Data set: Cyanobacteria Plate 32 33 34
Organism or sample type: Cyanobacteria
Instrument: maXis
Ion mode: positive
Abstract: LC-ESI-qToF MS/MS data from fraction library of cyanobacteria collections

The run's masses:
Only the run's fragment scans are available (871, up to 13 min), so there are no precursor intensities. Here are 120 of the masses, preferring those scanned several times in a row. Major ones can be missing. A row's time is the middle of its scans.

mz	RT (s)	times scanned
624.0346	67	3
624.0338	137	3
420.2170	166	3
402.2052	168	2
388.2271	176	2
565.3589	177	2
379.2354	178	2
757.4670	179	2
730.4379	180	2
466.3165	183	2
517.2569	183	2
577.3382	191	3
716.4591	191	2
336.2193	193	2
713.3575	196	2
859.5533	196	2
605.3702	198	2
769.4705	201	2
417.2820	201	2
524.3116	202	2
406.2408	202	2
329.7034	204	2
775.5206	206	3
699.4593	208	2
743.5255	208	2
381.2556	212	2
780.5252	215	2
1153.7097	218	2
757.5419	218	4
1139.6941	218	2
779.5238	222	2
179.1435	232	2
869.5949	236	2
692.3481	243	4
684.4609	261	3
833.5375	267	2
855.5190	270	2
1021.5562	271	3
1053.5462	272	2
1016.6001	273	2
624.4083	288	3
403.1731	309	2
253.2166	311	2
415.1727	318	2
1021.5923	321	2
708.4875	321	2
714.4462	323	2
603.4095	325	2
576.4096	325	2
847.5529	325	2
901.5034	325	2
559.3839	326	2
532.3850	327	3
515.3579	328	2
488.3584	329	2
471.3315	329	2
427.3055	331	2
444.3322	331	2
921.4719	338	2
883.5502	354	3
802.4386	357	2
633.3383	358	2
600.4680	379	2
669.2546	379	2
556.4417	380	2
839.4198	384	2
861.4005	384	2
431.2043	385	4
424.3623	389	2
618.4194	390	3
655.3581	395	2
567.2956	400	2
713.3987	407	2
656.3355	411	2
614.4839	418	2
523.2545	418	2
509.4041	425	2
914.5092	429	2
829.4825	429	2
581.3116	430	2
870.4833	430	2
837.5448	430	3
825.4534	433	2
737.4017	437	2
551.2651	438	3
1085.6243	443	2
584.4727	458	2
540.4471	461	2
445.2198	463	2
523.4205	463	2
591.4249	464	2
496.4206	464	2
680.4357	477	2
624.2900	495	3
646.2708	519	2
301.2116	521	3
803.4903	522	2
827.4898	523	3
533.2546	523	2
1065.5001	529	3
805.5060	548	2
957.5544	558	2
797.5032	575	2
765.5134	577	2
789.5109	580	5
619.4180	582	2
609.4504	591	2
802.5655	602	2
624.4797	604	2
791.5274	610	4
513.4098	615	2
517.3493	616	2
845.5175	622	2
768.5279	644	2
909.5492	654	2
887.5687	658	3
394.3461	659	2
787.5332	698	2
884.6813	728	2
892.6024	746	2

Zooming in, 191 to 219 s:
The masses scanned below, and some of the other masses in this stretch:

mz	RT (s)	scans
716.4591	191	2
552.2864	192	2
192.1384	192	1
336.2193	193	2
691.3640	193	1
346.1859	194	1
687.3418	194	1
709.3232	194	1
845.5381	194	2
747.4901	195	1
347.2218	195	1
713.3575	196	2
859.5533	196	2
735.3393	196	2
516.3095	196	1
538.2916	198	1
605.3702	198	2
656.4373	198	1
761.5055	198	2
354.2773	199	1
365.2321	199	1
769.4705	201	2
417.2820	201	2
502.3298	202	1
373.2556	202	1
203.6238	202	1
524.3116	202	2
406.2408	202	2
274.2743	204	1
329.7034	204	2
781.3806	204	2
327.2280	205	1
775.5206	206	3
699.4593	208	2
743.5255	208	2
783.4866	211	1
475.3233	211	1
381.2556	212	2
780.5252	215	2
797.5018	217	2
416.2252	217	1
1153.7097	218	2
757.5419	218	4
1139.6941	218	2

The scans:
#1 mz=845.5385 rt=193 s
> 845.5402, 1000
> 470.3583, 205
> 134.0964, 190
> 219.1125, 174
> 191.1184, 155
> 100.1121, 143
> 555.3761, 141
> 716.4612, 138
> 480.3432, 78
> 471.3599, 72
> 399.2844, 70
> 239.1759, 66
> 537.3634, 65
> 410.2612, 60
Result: Likely formula C44H72N6O10 ([M+H]+, ion C44H73N6O10+). (p = 0.99).
Peaks:
- 100.1121 = C6H14N+
- 134.0964 = C9H12N+
- 191.1184 = C11H15N2O+
- 219.1125 = C12H15N2O2+
- 239.1759 = C13H23N2O2+
- 470.3583 = C25H48N3O5+
- 480.3432 = C26H46N3O5+
- 845.5402 = precursor

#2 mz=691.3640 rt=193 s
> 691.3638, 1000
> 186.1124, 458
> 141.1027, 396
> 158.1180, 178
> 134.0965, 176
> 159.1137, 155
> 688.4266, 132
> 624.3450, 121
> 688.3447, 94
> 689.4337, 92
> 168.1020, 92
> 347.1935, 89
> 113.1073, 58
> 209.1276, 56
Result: Low-mass fragments fit 158.1180 C8H16NO2+, 141.1027 C7H13N2O+, 134.0965 C9H12N+, 113.1073 C6H13N2+.

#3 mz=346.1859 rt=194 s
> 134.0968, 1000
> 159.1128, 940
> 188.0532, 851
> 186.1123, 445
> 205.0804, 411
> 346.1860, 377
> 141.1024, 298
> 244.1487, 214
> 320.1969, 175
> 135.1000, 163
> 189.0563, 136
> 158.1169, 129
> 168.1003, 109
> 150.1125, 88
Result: Low-mass fragments fit 150.1125 C6H16NO3+, 134.0968 C9H12N+.

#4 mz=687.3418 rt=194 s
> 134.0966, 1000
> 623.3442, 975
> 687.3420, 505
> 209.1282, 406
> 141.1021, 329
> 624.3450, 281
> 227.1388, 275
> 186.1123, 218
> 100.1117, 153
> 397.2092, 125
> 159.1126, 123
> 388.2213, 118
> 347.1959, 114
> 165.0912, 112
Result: Ion formula probably C35H51N4O8S+. (p = 0.79).
Peaks:
- 100.1117 = C6H14N+
- 134.0966 = C9H12N+
- 141.1021 = C7H13N2O+
- 159.1126 = C7H15N2O2+
- 165.0912 = C10H13O2+
- 186.1123 = C9H16NO3+
- 209.1282 = C11H17N2O2+
- 227.1388 = C11H19N2O3+
- 347.1959 = C19H27N2O4+
- 388.2213 = C21H30N3O4+
- 687.3420 = precursor

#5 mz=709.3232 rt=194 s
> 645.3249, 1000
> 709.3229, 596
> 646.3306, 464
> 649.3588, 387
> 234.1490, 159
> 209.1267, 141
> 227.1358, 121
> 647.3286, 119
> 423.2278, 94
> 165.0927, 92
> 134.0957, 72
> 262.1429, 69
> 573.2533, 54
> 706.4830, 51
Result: Ion formula probably C35H50N4NaO8S+. Another ion of the same compound would help confirm this. (p = 0.77).
Peaks:
- 134.0957 = C9H12N+
- 209.1267 = C9H18N2NaO2+
- 234.1490 = C14H20NO2+
- 649.3588 = C34H50N4NaO7+ (COS lost)
- 709.3229 = precursor

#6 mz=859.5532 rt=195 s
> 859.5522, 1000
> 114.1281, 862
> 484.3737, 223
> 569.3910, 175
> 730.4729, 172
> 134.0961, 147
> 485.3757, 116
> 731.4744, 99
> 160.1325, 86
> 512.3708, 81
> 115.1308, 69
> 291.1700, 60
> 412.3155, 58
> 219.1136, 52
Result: Likely formula C45H74N6O10 ([M+H]+, ion C45H75N6O10+). (p = 0.93). Likely class: Peptidomimetics.
Peaks:
- 114.1281 = C7H16N+
- 134.0961 = C9H12N+
- 160.1325 = C8H18NO2+
- 219.1136 = C12H15N2O2+
- 291.1700 = C16H23N2O3+
- 484.3737 = C26H50N3O5+
- 730.4729 = C39H64N5O8+ (C6H11NO2 lost)
- 859.5522 = precursor

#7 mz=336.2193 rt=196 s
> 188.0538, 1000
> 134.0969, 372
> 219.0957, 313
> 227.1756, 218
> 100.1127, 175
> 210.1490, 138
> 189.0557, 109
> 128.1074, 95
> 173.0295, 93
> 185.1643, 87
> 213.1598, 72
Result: Low-mass fragments fit 134.0969 C9H12N+, 128.1074 C7H14NO+, 100.1127 C6H14N+.

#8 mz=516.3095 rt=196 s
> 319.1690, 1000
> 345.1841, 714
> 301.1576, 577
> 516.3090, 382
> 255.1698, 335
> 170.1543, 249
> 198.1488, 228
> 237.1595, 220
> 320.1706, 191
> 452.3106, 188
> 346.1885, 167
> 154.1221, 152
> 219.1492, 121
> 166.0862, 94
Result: Likely formula C25H45N3O6S ([M+H]+, ion C25H46N3O6S+). (p = 0.99). Likely class: Carboxylic acids and derivatives.
Peaks:
- 154.1221 = C9H16NO+
- 166.0862 = C9H12NO2+
- 170.1543 = C10H20NO+
- 198.1488 = C11H20NO2+
- 219.1492 = C13H19N2O+
- 237.1595 = C13H21N2O2+
- 255.1698 = C13H23N2O3+
- 301.1576 = C14H25N2O3S+
- 319.1690 = C14H27N2O4S+ (C11H19NO2 lost)
- 345.1841 = C16H29N2O4S+ (C9H17NO2 lost)
- 452.3106 = C24H42N3O5+ (CH4OS lost)
- 516.3090 = precursor
Ranked candidates for C25H45N3O6S [M+H]+:
- Carmaphycin A, CCCCCC(=O)NC(C(=O)NC(CC[S+](C)[O-])C(=O)NC(CC(C)C)C(=O)C1(C)CO1)C(C)C (25%)
- other (75%)

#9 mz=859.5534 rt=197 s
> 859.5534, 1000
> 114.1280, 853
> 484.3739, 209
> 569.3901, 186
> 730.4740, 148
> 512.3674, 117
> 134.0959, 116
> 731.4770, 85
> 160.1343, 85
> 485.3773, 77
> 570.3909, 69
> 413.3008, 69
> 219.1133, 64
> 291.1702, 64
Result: Likely formula C45H74N6O10 ([M+H]+, ion C45H75N6O10+). (p = 0.93). Likely class: Peptidomimetics.
Peaks:
- 114.1280 = C7H16N+
- 134.0959 = C9H12N+
- 219.1133 = C12H15N2O2+
- 291.1702 = C16H23N2O3+
- 484.3739 = C26H50N3O5+
- 859.5534 = precursor

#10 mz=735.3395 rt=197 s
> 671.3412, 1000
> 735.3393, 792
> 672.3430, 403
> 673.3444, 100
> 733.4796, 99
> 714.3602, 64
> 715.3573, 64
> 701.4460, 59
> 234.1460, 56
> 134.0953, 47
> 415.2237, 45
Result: Likely formula C37H52N4O8S ([M+Na]+, ion C37H52N4NaO8S+). Another ion of the same compound would help confirm this. (p = 0.81).
Peaks:
- 134.0953 = C9H12N+
- 735.3393 = precursor

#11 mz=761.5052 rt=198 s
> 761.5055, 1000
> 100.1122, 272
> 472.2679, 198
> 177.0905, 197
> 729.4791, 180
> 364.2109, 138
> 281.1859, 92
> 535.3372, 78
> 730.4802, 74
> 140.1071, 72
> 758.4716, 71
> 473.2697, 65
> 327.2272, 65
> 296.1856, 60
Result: Likely formula C41H68N4O9 ([M+H]+, ion C41H69N4O9+). A better scan would help confirm this. (p = 0.71).
Peaks:
- 100.1122 = C6H14N+
- 140.1071 = C8H14NO+
- 177.0905 = C11H13O2+
- 281.1859 = C15H25N2O3+
- 296.1856 = C16H26NO4+
- 327.2272 = C17H31N2O4+
- 364.2109 = C20H30NO5+
- 535.3372 = C29H47N2O7+
- 729.4791 = C40H65N4O8+ (CH4O lost)
- 761.5055 = precursor
Ranked candidates for C41H68N4O9 [M+H]+:
- CCC(C)C(C(CC(=O)N1CCCC1C(OC)C(C)C(=O)OC(Cc1ccccc1)C(=O)OC)OC)N(C)C(=O)C(NC(=O)C(C(C)C)N(C)C)C(C)C (in silico) (10%)
- other (90%)

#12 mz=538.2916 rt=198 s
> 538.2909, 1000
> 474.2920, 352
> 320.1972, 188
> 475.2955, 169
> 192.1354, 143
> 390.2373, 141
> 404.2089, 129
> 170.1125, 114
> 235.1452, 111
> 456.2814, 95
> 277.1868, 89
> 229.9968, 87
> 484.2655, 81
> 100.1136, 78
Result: Appears at about the same time as scan 8, and the two masses fit one molecule, C25H45N3O6S, as [M+H]+ there and [M+Na]+ here. [M+Na]+ of C25H45N3O6S: Carmaphycin A, CCCCCC(=O)NC(C(=O)NC(CC[S+](C)[O-])C(=O)NC(CC(C)C)C(=O)C1(C)CO1)C(C)C, or an isomer much like it. (p = 1.00). Likely class: Carboxylic acids and derivatives.
Peaks:
- 277.1868 = C14H26N2NaO2+
- 320.1972 = C17H26N3O3+
- 474.2920 = C24H41N3NaO5+ (CH4OS lost)
- 538.2909 = precursor

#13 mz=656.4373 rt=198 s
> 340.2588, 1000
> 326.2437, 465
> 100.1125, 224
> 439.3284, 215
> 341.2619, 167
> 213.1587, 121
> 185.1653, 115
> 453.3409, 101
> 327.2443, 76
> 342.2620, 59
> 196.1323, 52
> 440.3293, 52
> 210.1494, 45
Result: Ion formula probably C36H58N5O6+. (p = 0.54).
Peaks:
- 100.1125 = C6H14N+
- 185.1653 = C10H21N2O+
- 196.1323 = C11H18NO2+
- 210.1494 = C12H20NO2+
- 213.1587 = C11H21N2O2+
- 326.2437 = C17H32N3O3+
- 340.2588 = C18H34N3O3+
- 439.3284 = C23H43N4O4+
- 453.3409 = C24H45N4O4+

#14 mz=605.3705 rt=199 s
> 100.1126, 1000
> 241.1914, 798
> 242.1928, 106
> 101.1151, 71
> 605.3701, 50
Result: [M+H]+ of C35H48N4O5; probably Belamide A, COC1=CC(=O)N(C(=O)C(Cc2ccccc2)N(C)C(=O)C(C(C)C)N(C)C(=O)C(C(C)C)N(C)C)C1Cc1ccccc1 or a near isomer. (p = 0.74).
Peaks:
- 100.1126 = C6H14N+
- 241.1914 = C13H25N2O2+
- 605.3701 = precursor

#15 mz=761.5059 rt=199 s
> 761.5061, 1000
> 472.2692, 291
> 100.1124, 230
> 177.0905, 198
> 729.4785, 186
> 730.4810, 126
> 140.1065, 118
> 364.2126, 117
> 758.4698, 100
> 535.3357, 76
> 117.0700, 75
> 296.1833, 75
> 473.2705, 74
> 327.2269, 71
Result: Likely formula C41H68N4O9 ([M+H]+, ion C41H69N4O9+). (p = 0.80). Likely class: Peptidomimetics. A better scan would help confirm this.
Peaks:
- 100.1124 = C6H14N+
- 117.0700 = C9H9+
- 140.1065 = C8H14NO+
- 177.0905 = C11H13O2+
- 327.2269 = C17H31N2O4+
- 364.2126 = C20H30NO5+
- 472.2692 = C27H38NO6+
- 729.4785 = C40H65N4O8+ (CH4O lost)
- 761.5061 = precursor
Ranked candidates for C41H68N4O9 [M+H]+:
- CCC(C)C(C(CC(=O)N1CCCC1C(OC)C(C)C(=O)OC(Cc1ccccc1)C(=O)OC)OC)N(C)C(=O)C(NC(=O)C(C(C)C)N(C)C)C(C)C (in silico) (12%)
- other (88%)

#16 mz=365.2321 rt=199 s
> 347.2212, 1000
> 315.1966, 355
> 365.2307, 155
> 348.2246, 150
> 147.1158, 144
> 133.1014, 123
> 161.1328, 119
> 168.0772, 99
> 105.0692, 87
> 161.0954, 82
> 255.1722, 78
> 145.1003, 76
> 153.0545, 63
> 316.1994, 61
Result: Likely formula C21H32O5 ([M+H]+, ion C21H33O5+). (p = 0.83).
Peaks:
- 105.0692 = C8H9+
- 133.1014 = C10H13+
- 145.1003 = C11H13+
- 147.1158 = C11H15+
- 153.0545 = C8H9O3+
- 161.0954 = C11H13O+
- 161.1328 = C12H17+
- 315.1966 = C20H27O3+
- 347.2212 = C21H31O4+ (H2O lost)
- 365.2307 = precursor

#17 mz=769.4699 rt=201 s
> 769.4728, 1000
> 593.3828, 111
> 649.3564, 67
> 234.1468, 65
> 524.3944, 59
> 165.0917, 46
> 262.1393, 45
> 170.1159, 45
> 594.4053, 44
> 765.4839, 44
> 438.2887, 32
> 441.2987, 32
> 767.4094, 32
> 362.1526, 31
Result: Ion formula probably C40H66N4NaO9+. Another ion of the same compound would help confirm this. (p = 0.61).
Peaks:
- 165.0917 = C10H13O2+
- 170.1159 = C7H17NNaO2+
- 234.1468 = C12H21NNaO2+
- 262.1393 = C10H20N3O5+
- 769.4728 = precursor

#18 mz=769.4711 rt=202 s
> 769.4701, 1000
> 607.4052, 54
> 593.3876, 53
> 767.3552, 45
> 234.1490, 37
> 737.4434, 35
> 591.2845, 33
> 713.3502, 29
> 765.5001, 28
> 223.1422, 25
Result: Likely formula C40H66N4O9 ([M+Na]+, ion C40H66N4NaO9+). (p = 0.77). Likely class: Peptidomimetics. Another ion of the same compound would help confirm this.
Peaks:
- 223.1422 = C10H20N2NaO2+
- 234.1490 = C14H20NO2+
- 737.4434 = C39H62N4NaO8+ (CH4O lost)
- 769.4701 = precursor

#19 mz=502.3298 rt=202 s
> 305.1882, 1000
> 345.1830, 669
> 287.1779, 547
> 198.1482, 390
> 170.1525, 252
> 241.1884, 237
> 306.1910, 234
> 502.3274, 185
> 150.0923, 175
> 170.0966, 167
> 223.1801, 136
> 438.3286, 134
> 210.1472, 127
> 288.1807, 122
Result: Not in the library, but it fragments like Carmaphycin A (CCCCCC(=O)NC(C(=O)NC(CCS(C)=O)C(=O)NC(CC(C)C)C(=O)C1(C)CO1)C(C)C) offset by -13.9793 = +H2 -O. Likely C25H47N3O5S, observed as [M+H]+. The formula is firmer than the structure.
Peaks:
- 198.1482 = C11H20NO2+
- 223.1801 = C13H23N2O+
- 287.1779 = C14H27N2O2S+
- 305.1882 = C14H29N2O3S+ (C11H19NO2 lost)
- 345.1830 = C16H29N2O4S+ (C9H19NO lost)
- 502.3274 = precursor

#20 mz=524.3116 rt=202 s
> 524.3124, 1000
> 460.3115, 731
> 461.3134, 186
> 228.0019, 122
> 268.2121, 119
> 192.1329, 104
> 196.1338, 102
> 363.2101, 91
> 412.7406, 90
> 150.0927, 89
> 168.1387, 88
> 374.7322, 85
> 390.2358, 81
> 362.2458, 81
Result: Elutes with scan 19, and the two masses fit one molecule, C25H47N3O5S, as [M+H]+ there and [M+Na]+ here. So this ion is probably C25H47N3NaO5S+.
Peaks:
- 168.1387 = C10H18NO+
- 192.1329 = C7H18N3O3+
- 196.1338 = C11H18NO2+
- 390.2358 = C19H33N3NaO4+ (C6H14OS lost)
- 524.3124 = precursor

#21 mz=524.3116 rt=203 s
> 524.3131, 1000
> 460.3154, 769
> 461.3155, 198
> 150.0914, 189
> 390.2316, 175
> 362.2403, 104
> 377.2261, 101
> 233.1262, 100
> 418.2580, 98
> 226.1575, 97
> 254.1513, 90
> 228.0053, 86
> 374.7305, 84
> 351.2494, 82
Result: Elutes with scan 19, and the two masses fit one molecule, C25H47N3O5S, as [M+H]+ there and [M+Na]+ here. So this ion is probably C25H47N3NaO5S+.
Peaks:
- 150.0914 = C9H12NO+
- 233.1262 = C11H18N2NaO2+
- 351.2494 = C19H36NaO4+ (C6H11N3OS lost)
- 362.2403 = C18H33N3NaO3+ (C7H14O2S lost)
- 390.2316 = C19H36NO5S+ (C6H11N2Na lost)
- 524.3131 = precursor
Ranked candidates for C25H47N3O5S [M+Na]+:
- C=C(C)C(=O)C(CC(C)C)NC(O)C(CCS(C)=O)NC(=O)C(NC(=O)CCCCC)C(C)C (13%)
- other (87%)

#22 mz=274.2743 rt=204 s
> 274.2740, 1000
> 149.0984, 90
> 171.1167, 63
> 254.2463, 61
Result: Ion formula probably C16H36NO2+.

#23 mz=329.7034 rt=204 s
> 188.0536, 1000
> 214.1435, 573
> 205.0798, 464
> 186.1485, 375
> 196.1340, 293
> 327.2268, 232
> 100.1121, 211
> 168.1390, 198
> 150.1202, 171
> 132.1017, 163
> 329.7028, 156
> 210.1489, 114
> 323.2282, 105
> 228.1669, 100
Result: Low-mass fragments fit 100.1121 C6H14N+.

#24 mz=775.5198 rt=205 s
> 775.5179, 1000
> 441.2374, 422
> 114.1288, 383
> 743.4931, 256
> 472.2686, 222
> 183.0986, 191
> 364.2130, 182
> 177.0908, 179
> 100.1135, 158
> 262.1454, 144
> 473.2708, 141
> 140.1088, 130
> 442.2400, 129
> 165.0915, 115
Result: Precursor loses CH4O to 743.4931.

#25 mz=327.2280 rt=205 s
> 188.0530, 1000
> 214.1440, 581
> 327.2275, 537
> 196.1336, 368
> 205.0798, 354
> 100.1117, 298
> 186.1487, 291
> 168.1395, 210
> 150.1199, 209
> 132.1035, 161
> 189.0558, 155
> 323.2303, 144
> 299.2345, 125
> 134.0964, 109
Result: Low-mass fragments fit 134.0964 C9H12N+, 100.1117 C6H14N+.

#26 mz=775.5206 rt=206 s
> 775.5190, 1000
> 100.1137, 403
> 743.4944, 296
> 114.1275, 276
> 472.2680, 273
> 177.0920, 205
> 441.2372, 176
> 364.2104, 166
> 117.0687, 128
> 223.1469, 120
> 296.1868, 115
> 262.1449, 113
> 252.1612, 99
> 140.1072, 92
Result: Precursor loses CH4O to 743.4944. Low-mass fragments fit 114.1275 C7H16N+.

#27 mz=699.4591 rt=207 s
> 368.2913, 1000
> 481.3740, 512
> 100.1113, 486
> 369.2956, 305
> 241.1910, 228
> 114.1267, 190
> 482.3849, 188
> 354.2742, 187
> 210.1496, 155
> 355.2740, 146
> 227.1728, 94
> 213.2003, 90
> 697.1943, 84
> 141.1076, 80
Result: Low-mass fragments fit 114.1267 C7H16N+, 100.1113 C6H14N+.

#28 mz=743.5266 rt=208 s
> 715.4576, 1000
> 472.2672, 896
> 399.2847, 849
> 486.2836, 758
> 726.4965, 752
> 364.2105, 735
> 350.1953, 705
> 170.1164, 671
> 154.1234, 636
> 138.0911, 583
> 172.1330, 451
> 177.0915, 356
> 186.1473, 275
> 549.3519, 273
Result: Precursor loses NH3 to 726.4965. Low-mass fragments fit 154.1234 C9H16NO+.

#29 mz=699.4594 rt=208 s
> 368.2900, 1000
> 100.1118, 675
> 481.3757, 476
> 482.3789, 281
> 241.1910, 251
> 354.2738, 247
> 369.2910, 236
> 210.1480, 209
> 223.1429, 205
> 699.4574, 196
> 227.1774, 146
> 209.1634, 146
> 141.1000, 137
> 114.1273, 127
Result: Low-mass fragments fit 114.1273 C7H16N+, 100.1118 C6H14N+.

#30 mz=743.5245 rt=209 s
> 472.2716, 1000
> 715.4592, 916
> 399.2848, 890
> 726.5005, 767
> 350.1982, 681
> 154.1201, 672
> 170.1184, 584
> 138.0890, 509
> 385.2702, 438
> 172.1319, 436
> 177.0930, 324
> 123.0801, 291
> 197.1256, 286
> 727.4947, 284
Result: Low-mass fragments fit 170.1184 C9H16NO2+.

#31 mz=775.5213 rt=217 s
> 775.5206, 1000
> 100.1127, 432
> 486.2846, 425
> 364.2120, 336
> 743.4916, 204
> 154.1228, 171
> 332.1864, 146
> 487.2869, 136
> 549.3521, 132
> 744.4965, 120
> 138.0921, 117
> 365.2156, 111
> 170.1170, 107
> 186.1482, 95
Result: Precursor loses CH4O to 743.4916. Low-mass fragments fit 138.0921 C8H12NO+, 100.1127 C6H14N+.

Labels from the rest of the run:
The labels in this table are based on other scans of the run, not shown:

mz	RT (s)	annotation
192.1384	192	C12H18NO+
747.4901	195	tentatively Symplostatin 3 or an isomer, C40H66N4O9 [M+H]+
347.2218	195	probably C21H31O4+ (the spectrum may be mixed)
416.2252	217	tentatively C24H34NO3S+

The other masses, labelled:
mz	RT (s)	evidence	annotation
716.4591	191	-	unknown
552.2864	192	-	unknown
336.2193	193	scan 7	unknown
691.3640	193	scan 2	unknown
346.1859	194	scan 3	unknown
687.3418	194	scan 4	tentatively C35H51N4O8S+
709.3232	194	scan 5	tentatively C35H50N4NaO8S+
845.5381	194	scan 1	probably C44H72N6O10 [M+H]+
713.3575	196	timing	probably [M+H]+ of the molecule that gives 735.3393 (C37H52N4O8S)
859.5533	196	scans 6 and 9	probably C45H74N6O10 [M+H]+
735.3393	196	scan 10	probably C37H52N4O8S [M+Na]+
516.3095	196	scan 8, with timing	probably [M+H]+ of the molecule that gives 538.2916 (Carmaphycin A or an isomer)
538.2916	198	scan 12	Carmaphycin A or an isomer, C25H45N3O6S [M+Na]+
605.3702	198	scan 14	likely Belamide A or an isomer, C35H48N4O5 [M+H]+
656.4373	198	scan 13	tentatively C36H58N5O6+
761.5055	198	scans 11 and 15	probably C41H68N4O9 [M+H]+
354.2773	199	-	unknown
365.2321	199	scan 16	probably C21H32O5 [M+H]+
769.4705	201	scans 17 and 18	probably C40H66N4O9 [M+Na]+
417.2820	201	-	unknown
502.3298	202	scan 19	probably C25H47N3O5S [M+H]+
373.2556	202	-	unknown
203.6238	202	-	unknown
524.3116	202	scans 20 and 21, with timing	probably [M+Na]+ of the molecule that gives 502.3298 (C25H47N3O5S)
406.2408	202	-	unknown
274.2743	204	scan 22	tentatively C16H36NO2+
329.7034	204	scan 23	unknown
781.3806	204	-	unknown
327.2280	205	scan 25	unknown
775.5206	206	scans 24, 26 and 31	unknown
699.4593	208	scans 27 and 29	unknown
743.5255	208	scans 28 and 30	unknown
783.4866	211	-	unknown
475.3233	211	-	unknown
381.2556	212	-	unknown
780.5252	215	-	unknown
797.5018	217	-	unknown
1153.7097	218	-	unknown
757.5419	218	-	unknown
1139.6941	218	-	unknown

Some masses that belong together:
- At 196 s, 2 masses probably come from one molecule, C37H52N4O8S: 735.3393 [M+Na]+ and 713.3575 [M+H]+.
- At 198 s, 2 masses probably come from one molecule, Carmaphycin A or an isomer (C25H45N3O6S): 538.2916 [M+Na]+ and 516.3095 [M+H]+.
- At 202 s, 2 masses probably come from one molecule, C25H47N3O5S: 502.3298 [M+H]+ and 524.3116 [M+Na]+.